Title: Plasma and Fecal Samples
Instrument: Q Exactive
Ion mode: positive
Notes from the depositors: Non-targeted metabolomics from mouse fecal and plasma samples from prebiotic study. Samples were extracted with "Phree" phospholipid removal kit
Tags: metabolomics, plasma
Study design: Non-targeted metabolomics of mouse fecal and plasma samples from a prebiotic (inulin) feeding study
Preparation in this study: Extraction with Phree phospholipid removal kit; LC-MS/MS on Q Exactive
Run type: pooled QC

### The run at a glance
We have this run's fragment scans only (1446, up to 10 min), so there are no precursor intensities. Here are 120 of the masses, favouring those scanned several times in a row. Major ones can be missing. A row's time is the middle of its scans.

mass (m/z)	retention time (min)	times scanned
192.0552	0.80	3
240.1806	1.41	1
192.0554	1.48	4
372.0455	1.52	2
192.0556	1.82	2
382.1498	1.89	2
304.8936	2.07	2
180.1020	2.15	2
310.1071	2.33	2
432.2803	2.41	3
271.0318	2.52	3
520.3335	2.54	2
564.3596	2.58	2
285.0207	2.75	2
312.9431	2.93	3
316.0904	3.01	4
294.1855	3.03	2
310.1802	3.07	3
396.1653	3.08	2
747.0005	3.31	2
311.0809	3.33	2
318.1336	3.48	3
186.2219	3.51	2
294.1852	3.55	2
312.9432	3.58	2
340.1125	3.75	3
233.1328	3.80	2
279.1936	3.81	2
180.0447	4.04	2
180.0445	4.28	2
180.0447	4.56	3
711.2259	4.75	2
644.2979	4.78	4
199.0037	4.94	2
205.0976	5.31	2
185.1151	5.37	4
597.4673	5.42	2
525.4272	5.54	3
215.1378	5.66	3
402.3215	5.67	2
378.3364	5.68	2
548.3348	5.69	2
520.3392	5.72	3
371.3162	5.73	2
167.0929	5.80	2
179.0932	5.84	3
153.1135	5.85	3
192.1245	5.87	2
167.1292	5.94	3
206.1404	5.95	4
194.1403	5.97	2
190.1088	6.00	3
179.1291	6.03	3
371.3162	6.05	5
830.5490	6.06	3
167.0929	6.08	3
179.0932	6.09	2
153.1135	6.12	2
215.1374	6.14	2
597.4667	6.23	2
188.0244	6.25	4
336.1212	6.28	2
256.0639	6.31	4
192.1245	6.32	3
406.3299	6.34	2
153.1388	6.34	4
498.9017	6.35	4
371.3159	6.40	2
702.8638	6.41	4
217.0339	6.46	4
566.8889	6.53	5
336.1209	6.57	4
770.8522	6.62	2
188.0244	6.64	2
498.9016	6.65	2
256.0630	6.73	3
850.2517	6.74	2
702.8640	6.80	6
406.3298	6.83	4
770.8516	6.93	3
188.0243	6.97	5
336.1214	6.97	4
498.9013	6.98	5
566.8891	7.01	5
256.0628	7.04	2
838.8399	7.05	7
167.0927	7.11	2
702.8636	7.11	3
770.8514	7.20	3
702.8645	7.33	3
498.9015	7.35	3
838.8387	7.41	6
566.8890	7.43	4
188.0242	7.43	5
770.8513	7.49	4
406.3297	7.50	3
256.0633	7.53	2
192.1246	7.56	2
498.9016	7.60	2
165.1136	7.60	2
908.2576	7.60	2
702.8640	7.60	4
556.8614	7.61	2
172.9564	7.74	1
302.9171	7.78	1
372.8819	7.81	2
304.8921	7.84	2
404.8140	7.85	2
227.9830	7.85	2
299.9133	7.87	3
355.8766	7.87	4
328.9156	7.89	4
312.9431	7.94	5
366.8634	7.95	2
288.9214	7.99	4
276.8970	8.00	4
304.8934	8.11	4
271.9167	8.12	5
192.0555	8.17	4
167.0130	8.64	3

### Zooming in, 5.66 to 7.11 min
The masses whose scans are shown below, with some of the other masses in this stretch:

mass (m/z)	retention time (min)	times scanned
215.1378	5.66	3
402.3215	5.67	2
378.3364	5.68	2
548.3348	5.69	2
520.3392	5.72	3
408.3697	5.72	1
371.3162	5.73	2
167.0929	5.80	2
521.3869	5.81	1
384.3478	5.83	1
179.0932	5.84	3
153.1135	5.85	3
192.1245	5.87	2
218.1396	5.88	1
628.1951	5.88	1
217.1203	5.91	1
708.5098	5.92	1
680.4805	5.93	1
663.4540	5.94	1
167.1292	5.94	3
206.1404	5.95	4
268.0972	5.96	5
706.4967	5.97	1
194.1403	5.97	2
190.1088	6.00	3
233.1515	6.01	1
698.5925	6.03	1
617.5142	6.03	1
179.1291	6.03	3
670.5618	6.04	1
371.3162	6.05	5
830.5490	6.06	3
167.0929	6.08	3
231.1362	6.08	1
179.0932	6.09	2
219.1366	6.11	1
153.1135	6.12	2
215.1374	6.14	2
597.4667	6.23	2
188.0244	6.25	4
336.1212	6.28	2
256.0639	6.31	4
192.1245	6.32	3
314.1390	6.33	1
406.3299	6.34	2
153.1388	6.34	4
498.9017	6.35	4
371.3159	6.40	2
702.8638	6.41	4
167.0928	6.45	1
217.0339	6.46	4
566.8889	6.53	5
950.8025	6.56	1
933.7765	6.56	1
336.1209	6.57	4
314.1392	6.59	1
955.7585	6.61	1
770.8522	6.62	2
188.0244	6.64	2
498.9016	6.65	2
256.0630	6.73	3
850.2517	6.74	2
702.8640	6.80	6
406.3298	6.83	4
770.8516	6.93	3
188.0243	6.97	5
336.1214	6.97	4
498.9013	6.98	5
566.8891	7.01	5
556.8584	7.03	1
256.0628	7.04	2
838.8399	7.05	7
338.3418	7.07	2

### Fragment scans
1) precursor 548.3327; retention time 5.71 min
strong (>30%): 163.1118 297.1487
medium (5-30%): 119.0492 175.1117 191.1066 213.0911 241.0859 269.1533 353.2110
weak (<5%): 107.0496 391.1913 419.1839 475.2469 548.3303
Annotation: Candidate ion formulas, none certain: C29H46N3O7+ 0.26.

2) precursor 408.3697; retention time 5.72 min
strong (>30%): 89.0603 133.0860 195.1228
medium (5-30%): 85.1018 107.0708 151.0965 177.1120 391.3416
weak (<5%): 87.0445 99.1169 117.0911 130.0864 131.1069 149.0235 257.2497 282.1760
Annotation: [M+NH4]+ of C22H46O5; a weak lead is 2-[2-[2-(2-tetradecoxyethoxy)ethoxy]ethoxy]ethanol, CCCCCCCCCCCCCCOCCOCCOCCOCCO or something close to it. (p = 0.63). Class: Organooxygen compounds.
Peaks:
  85.1018 C6H13+
  107.0708 C4H11O3+
  151.0965 C6H15O4+
  195.1228 C8H19O5+
  391.3416 C22H47O5+

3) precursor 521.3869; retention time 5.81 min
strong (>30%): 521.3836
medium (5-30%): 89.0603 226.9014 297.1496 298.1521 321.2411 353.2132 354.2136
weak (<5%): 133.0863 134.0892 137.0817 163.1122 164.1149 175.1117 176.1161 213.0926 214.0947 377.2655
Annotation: Unassigned.

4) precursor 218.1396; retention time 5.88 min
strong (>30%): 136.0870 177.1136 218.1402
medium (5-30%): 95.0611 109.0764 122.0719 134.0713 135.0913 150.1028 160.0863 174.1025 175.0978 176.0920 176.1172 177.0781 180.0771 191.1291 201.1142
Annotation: Best ion formula, uncertain: C11H16N5+. The call may need more than this one scan. (p = 0.65).
Peaks:
  95.0611 C5H7N2+
  109.0764 C6H9N2+
  122.0719 C6H8N3+
  134.0713 C7H8N3+
  135.0913 C8H11N2+
  136.0870 C7H10N3+
  150.1028 C8H12N3+
  160.0863 C9H10N3+
  174.1025 C10H12N3+
  175.0978 C9H11N4+
  191.1291 C10H15N4+
  201.1142 C11H13N4+
  218.1402 precursor

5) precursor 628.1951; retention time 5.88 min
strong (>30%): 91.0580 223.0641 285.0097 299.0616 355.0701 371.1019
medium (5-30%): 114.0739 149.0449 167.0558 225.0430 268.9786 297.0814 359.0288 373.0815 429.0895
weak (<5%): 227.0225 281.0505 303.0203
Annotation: Likely siloxane background ion. (p = 0.95)

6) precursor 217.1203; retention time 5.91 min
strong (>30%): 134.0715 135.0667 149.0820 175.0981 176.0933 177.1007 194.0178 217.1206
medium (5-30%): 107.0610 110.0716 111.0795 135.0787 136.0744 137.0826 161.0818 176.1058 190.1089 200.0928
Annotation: Best ion formula, uncertain: C10H13N6+. (p = 0.74).
Peaks:
  107.0610 C6H7N2+
  110.0716 C5H8N3+
  134.0715 C7H8N3+
  135.0667 C6H7N4+
  135.0787 C7H9N3+•
  136.0744 C6H8N4+•
  137.0826 C6H9N4+
  149.0820 C7H9N4+
  161.0818 C8H9N4+
  175.0981 C9H11N4+
  176.0933 C8H10N5+
  176.1058 C9H12N4+•
  177.1007 C8H11N5+•
  190.1089 C9H12N5+
  200.0928 C10H10N5+
  217.1206 precursor

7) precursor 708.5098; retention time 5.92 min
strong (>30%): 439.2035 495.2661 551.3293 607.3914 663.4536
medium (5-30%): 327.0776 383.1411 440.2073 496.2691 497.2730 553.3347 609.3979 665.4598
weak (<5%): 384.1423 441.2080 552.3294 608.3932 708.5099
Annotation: Neutral losses: C2H7N to 663.4536. Candidate ion formulas, none certain: C46H66N3O3+ 0.20.

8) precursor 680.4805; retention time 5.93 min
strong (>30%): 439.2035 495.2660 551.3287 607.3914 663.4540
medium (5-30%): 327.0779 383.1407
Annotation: Likely Tris(2,4-di-tert-butylphenyl)phosphate, CC(C)(C)c1ccc(OP(=O)(Oc2ccc(C(C)(C)C)cc2C(C)(C)C)Oc2ccc(C(C)(C)C)cc2C(C)(C)C)c(C(C)(C)C)c1 (C42H63O4P, [M+NH4]+). (p = 0.84). Class: Organic phosphoric acids and derivatives.
Peaks:
  327.0779 C18H16O4P+
  383.1407 C22H24O4P+
  439.2035 C26H32O4P+
  495.2660 C30H40O4P+
  551.3287 C34H48O4P+
  607.3914 C38H56O4P+
  663.4540 C42H64O4P+
Structure candidates for C42H63O4P [M+NH4]+, most likely first:
  Tris(2,4-di-tert-butylphenyl)phosphate, CC(C)(C)c1ccc(OP(=O)(Oc2ccc(C(C)(C)C)cc2C(C)(C)C)Oc2ccc(C(C)(C)C)cc2C(C)(C)C)c(C(C)(C)C)c1 0.84
  not listed 0.16

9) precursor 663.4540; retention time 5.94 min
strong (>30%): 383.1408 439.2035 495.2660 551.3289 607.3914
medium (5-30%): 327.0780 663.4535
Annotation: Comes out with scan 8, and the two masses fit one molecule, C42H63O4P, as [M+NH4]+ there and [M+H]+ here. C42H63O4P, seen as [M+H]+. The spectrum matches Tris(2,4-di-tert-butylphenyl)phosphate, c1cc(C(C)(C)C)cc(C(C)(C)C)c1OP(=O)(Oc1ccc(C(C)(C)C)cc1C(C)(C)C)Oc1ccc(C(C)(C)C)cc1C(C)(C)C (MSI level 2). Belongs to Organic acids and derivatives > Organic phosphoric acids and derivatives.
Peaks:
  383.1408 C22H24O4P+
  439.2035 C26H32O4P+
  495.2660 C30H40O4P+
  551.3289 C34H48O4P+
  607.3914 C38H56O4P+
  663.4535 precursor

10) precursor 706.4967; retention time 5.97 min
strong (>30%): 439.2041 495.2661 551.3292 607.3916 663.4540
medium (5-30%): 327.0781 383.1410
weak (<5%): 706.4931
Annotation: Candidate ion formulas, none certain: C44H69NO4P+ 0.16.

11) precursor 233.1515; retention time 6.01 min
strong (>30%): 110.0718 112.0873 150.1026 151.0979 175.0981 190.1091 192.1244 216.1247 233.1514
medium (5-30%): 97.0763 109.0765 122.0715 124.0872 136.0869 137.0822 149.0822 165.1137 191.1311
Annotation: Best ion formula, uncertain: C11H17N6+. Another ion of the same compound would help confirm this. (p = 0.58).
Peaks:
  97.0763 C5H9N2+
  109.0765 C6H9N2+
  110.0718 C5H8N3+
  112.0873 C5H10N3+
  122.0715 C6H8N3+
  124.0872 C6H10N3+
  136.0869 C7H10N3+
  137.0822 C6H9N4+
  149.0822 C7H9N4+
  150.1026 C8H12N3+
  151.0979 C7H11N4+
  165.1137 C8H13N4+
  175.0981 C9H11N4+
  190.1091 C9H12N5+
  192.1244 C9H14N5+
  216.1247 C11H14N5+
  233.1514 precursor

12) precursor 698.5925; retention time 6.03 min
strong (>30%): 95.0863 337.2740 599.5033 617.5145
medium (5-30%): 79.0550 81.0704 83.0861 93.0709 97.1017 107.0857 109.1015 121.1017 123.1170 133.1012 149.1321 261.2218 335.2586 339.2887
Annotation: Best ion formula, uncertain: C41H80NO7+. (p = 0.55).
Peaks:
  79.0550 C6H7+
  81.0704 C6H9+
  83.0861 C6H11+
  93.0709 C7H9+
  95.0863 C7H11+
  97.1017 C7H13+
  107.0857 C8H11+
  109.1015 C8H13+
  121.1017 C9H13+
  123.1170 C9H15+
  133.1012 C10H13+
  149.1321 C11H17+
  261.2218 C18H29O+
  335.2586 C21H35O3+
  337.2740 C21H37O3+
  599.5033 C39H67O4+
  617.5145 C39H69O5+

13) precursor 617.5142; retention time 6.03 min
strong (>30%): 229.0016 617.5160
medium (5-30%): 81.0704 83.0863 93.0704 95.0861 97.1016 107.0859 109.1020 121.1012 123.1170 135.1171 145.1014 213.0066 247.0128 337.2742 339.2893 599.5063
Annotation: Best ion formula, uncertain: C39H69O5+. (p = 0.70).
Peaks:
  81.0704 C6H9+
  83.0863 C6H11+
  93.0704 C7H9+
  95.0861 C7H11+
  97.1016 C7H13+
  107.0859 C8H11+
  109.1020 C8H13+
  121.1012 C9H13+
  123.1170 C9H15+
  135.1171 C10H15+
  145.1014 C11H13+
  337.2742 C21H37O3+
  339.2893 C21H39O3+
  599.5063 C39H67O4+
  617.5160 precursor

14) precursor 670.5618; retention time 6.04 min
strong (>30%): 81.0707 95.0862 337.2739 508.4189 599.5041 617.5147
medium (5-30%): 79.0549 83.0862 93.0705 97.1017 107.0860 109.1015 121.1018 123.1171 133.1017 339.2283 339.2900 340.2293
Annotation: C39H76NO7+; most likely C39H72O7 as [M+NH4]+. No structure assigned. (p = 0.94).
Peaks:
  79.0549 C6H7+
  81.0707 C6H9+
  83.0862 C6H11+
  93.0705 C7H9+
  95.0862 C7H11+
  97.1017 C7H13+
  107.0860 C8H11+
  109.1015 C8H13+
  121.1018 C9H13+
  123.1171 C9H15+
  133.1017 C10H13+
  337.2739 C21H37O3+
  339.2900 C21H39O3+
  599.5041 C39H67O4+
  617.5147 C39H69O5+

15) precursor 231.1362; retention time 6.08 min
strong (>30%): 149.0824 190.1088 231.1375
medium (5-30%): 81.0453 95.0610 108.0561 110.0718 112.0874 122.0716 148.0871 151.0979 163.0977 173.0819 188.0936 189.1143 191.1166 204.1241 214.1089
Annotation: Neutral losses: NH3 to 214.1089.

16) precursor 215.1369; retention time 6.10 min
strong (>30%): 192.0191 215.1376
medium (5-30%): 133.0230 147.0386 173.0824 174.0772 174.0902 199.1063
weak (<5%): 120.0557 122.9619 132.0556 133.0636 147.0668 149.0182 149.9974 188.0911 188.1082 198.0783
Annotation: Not annotated.

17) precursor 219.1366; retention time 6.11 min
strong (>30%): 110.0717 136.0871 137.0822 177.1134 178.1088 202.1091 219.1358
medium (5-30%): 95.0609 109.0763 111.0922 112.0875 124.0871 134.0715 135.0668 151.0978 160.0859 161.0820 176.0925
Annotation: Possibly a dimer of the ion at 110.0717.

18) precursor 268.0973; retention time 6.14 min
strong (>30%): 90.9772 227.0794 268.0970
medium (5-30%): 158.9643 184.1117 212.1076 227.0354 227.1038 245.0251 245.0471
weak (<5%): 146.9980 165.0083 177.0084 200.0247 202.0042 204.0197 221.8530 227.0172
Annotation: Best ion formula, uncertain: C16H14NO3+. This scan alone may not settle the call. Much of the strong signal is not assigned to this ion.

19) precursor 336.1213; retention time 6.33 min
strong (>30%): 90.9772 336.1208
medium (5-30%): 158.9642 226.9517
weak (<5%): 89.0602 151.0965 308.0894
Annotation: Ion formula C18H19NNaO4+; adduct and structure open. Another ion of the same compound would help confirm this.

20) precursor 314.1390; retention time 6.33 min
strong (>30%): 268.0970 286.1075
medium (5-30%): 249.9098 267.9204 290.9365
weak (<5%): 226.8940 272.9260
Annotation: [M+H]+ of C18H19NO4; best candidate, uncertain: Coumarin 314, CCOC(=O)c1cc2cc3c4c(c2oc1=O)CCCN4CCC3. (p = 0.61). Class: Coumarins and derivatives.
Peaks:
  268.0970 C16H14NO3+
  286.1075 C16H16NO4+
Structure candidates for C18H19NO4 [M+H]+, most likely first:
  Coumarin 314, CCOC(=O)c1cc2cc3c4c(c2oc1=O)CCCN4CCC3 0.61
  not listed 0.39

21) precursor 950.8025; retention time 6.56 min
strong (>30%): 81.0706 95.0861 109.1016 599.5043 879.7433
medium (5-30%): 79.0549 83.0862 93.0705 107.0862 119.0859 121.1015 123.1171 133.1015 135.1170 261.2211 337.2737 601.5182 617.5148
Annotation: Best ion formula, uncertain: C57H108NO9+. (p = 0.75).
Peaks:
  79.0549 C6H7+
  81.0706 C6H9+
  83.0862 C6H11+
  93.0705 C7H9+
  95.0861 C7H11+
  107.0862 C8H11+
  109.1016 C8H13+
  119.0859 C9H11+
  121.1015 C9H13+
  123.1171 C9H15+
  133.1015 C10H13+
  135.1170 C10H15+
  261.2211 C18H29O+
  337.2737 C21H37O3+
  601.5182 C39H69O4+
  617.5148 C39H69O5+
  879.7433 C57H99O6+

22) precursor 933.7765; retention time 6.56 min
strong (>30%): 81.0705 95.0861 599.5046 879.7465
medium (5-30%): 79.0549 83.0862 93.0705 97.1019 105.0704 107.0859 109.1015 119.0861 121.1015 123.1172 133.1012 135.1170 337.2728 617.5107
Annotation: Best ion formula, uncertain: C57H105O9+.
Peaks:
  79.0549 C6H7+
  81.0705 C6H9+
  83.0862 C6H11+
  93.0705 C7H9+
  95.0861 C7H11+
  97.1019 C7H13+
  105.0704 C8H9+
  107.0859 C8H11+
  109.1015 C8H13+
  119.0861 C9H11+
  121.1015 C9H13+
  123.1172 C9H15+
  133.1012 C10H13+
  135.1170 C10H15+
  599.5046 C39H67O4+
  879.7465 C57H99O6+

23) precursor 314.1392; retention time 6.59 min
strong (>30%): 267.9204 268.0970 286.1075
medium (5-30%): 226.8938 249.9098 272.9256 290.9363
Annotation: [M+H]+ of C18H19NO4; best candidate, uncertain: Coumarin 314, CCOC(=O)c1cc2cc3c4c(c2oc1=O)CCCN4CCC3. (p = 0.61). Class: Coumarins and derivatives.
Peaks:
  268.0970 C16H14NO3+
  286.1075 C16H16NO4+
Structure candidates for C18H19NO4 [M+H]+, most likely first:
  Coumarin 314, CCOC(=O)c1cc2cc3c4c(c2oc1=O)CCCN4CCC3 0.61
  not listed 0.39

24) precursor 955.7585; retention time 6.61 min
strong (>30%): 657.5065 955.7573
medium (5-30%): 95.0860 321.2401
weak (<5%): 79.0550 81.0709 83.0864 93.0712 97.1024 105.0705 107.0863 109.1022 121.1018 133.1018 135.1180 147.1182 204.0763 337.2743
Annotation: Best ion formula, uncertain: C57H104NaO9+.
Peaks:
  81.0709 C6H9+
  83.0864 C6H11+
  95.0860 C7H11+
  109.1022 C8H13+
  121.1018 C9H13+
  133.1018 C10H13+
  135.1180 C10H15+
  321.2401 C18H34NaO3+
  657.5065 C39H70NaO6+
  955.7573 precursor

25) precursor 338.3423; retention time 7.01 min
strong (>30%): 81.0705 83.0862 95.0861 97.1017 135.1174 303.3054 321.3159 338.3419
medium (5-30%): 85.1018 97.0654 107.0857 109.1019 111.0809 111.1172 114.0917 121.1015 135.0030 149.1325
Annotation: C22H44NO+; most likely C22H43NO as [M+H]+. No structure assigned. (p = 0.96). Class: Fatty Acyls.
Peaks:
  81.0705 C6H9+
  83.0862 C6H11+
  85.1018 C6H13+
  95.0861 C7H11+
  97.0654 C6H9O+
  97.1017 C7H13+
  107.0857 C8H11+
  109.1019 C8H13+
  111.0809 C7H11O+
  111.1172 C8H15+
  114.0917 C6H12NO+
  121.1015 C9H13+
  135.1174 C10H15+
  149.1325 C11H17+
  303.3054 C22H39+
  321.3159 C22H41O+
  338.3419 precursor

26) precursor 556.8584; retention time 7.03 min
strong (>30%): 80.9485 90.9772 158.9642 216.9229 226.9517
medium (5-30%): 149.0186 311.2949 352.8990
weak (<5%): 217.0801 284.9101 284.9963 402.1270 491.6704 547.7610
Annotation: Likely inorganic or metal-containing ion. (p = 0.80)

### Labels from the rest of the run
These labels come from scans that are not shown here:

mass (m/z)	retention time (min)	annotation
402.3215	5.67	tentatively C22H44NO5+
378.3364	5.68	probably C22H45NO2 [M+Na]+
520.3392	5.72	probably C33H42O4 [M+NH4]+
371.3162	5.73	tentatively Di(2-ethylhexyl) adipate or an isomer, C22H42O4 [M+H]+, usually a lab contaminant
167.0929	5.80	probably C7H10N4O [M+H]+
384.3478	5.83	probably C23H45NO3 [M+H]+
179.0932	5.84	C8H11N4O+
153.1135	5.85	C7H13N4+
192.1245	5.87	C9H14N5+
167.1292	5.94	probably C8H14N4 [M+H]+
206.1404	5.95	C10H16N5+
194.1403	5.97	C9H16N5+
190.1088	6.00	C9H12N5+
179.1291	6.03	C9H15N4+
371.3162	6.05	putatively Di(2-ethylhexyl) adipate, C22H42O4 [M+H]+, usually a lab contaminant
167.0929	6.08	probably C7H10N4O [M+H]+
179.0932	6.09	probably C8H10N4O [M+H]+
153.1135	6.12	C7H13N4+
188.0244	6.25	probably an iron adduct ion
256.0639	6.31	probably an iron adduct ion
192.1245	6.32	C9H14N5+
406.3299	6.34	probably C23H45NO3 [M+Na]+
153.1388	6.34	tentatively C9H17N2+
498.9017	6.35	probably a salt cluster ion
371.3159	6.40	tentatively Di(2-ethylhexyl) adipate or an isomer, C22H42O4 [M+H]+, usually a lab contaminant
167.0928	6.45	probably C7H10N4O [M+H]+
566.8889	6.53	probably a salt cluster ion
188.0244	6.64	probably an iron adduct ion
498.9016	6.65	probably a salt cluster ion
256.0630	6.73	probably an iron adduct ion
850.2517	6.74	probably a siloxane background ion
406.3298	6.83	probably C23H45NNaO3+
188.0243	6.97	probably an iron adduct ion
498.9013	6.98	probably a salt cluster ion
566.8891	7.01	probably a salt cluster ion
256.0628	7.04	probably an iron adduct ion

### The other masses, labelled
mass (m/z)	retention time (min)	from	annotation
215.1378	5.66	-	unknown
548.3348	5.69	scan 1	unknown
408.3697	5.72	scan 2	tentatively 2-[2-[2-(2-tetradecoxyethoxy)ethoxy]ethoxy]ethanol or an isomer, C22H46O5 [M+NH4]+, usually a lab contaminant
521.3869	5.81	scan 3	unknown
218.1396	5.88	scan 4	tentatively C11H16N5+
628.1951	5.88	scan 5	probably a siloxane background ion
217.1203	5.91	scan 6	tentatively C10H13N6+
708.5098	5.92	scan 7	unknown
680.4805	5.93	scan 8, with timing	probably [M+NH4]+ of the molecule that gives 663.4540 (putatively Tris(2,4-di-tert-butylphenyl)phosphate), usually a lab contaminant
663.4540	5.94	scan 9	putatively Tris(2,4-di-tert-butylphenyl)phosphate, C42H63O4P [M+H]+, usually a lab contaminant
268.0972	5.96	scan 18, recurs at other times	tentatively C16H14NO3+ (the spectrum may be mixed) (perhaps background, or a peak's tail)
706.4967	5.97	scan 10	unknown
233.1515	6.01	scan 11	tentatively C11H17N6+
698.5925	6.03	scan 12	tentatively C41H80NO7+
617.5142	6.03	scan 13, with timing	probably [M+H-2H2O]+ of the molecule that gives 670.5618 (C39H72O7)
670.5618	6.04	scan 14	probably C39H72O7 [M+NH4]+
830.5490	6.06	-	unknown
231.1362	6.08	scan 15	unknown
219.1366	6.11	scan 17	unknown
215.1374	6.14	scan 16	unknown
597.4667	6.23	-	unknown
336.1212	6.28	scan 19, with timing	probably [M+Na]+ of the molecule that gives 314.1390 (tentatively Coumarin 314), usually a lab contaminant
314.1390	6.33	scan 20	tentatively Coumarin 314, C18H19NO4 [M+H]+, usually a lab contaminant
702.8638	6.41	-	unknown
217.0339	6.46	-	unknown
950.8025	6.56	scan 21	tentatively C57H108NO9+
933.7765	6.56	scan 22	tentatively C57H105O9+
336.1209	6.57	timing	probably [M+Na]+ of the molecule that gives 314.1392 (tentatively Coumarin 314), usually a lab contaminant
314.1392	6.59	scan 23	tentatively Coumarin 314, C18H19NO4 [M+H]+, usually a lab contaminant
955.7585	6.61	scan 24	tentatively C57H104NaO9+
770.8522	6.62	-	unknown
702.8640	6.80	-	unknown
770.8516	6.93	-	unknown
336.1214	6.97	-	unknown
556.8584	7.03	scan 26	probably an inorganic or metal-containing ion
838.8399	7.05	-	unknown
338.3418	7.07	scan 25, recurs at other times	probably C22H43NO [M+H]+ (perhaps background, or a peak's tail)

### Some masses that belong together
- At 5.94 min, 2 masses probably come from one molecule, putatively Tris(2,4-di-tert-butylphenyl)phosphate (C42H63O4P), usually a lab contaminant: 663.4540 [M+H]+ and 680.4805 [M+NH4]+.
- At 6.04 min, 2 masses probably come from one molecule, C39H72O7: 670.5618 [M+NH4]+ and 617.5142 [M+H-2H2O]+.
- At 6.33 min, 2 masses probably come from one molecule, tentatively Coumarin 314 (C18H19NO4), usually a lab contaminant: 314.1390 [M+H]+ and 336.1212 [M+Na]+.
- At 6.59 min, 2 masses probably come from one molecule, tentatively Coumarin 314 (C18H19NO4), usually a lab contaminant: 314.1392 [M+H]+ and 336.1209 [M+Na]+.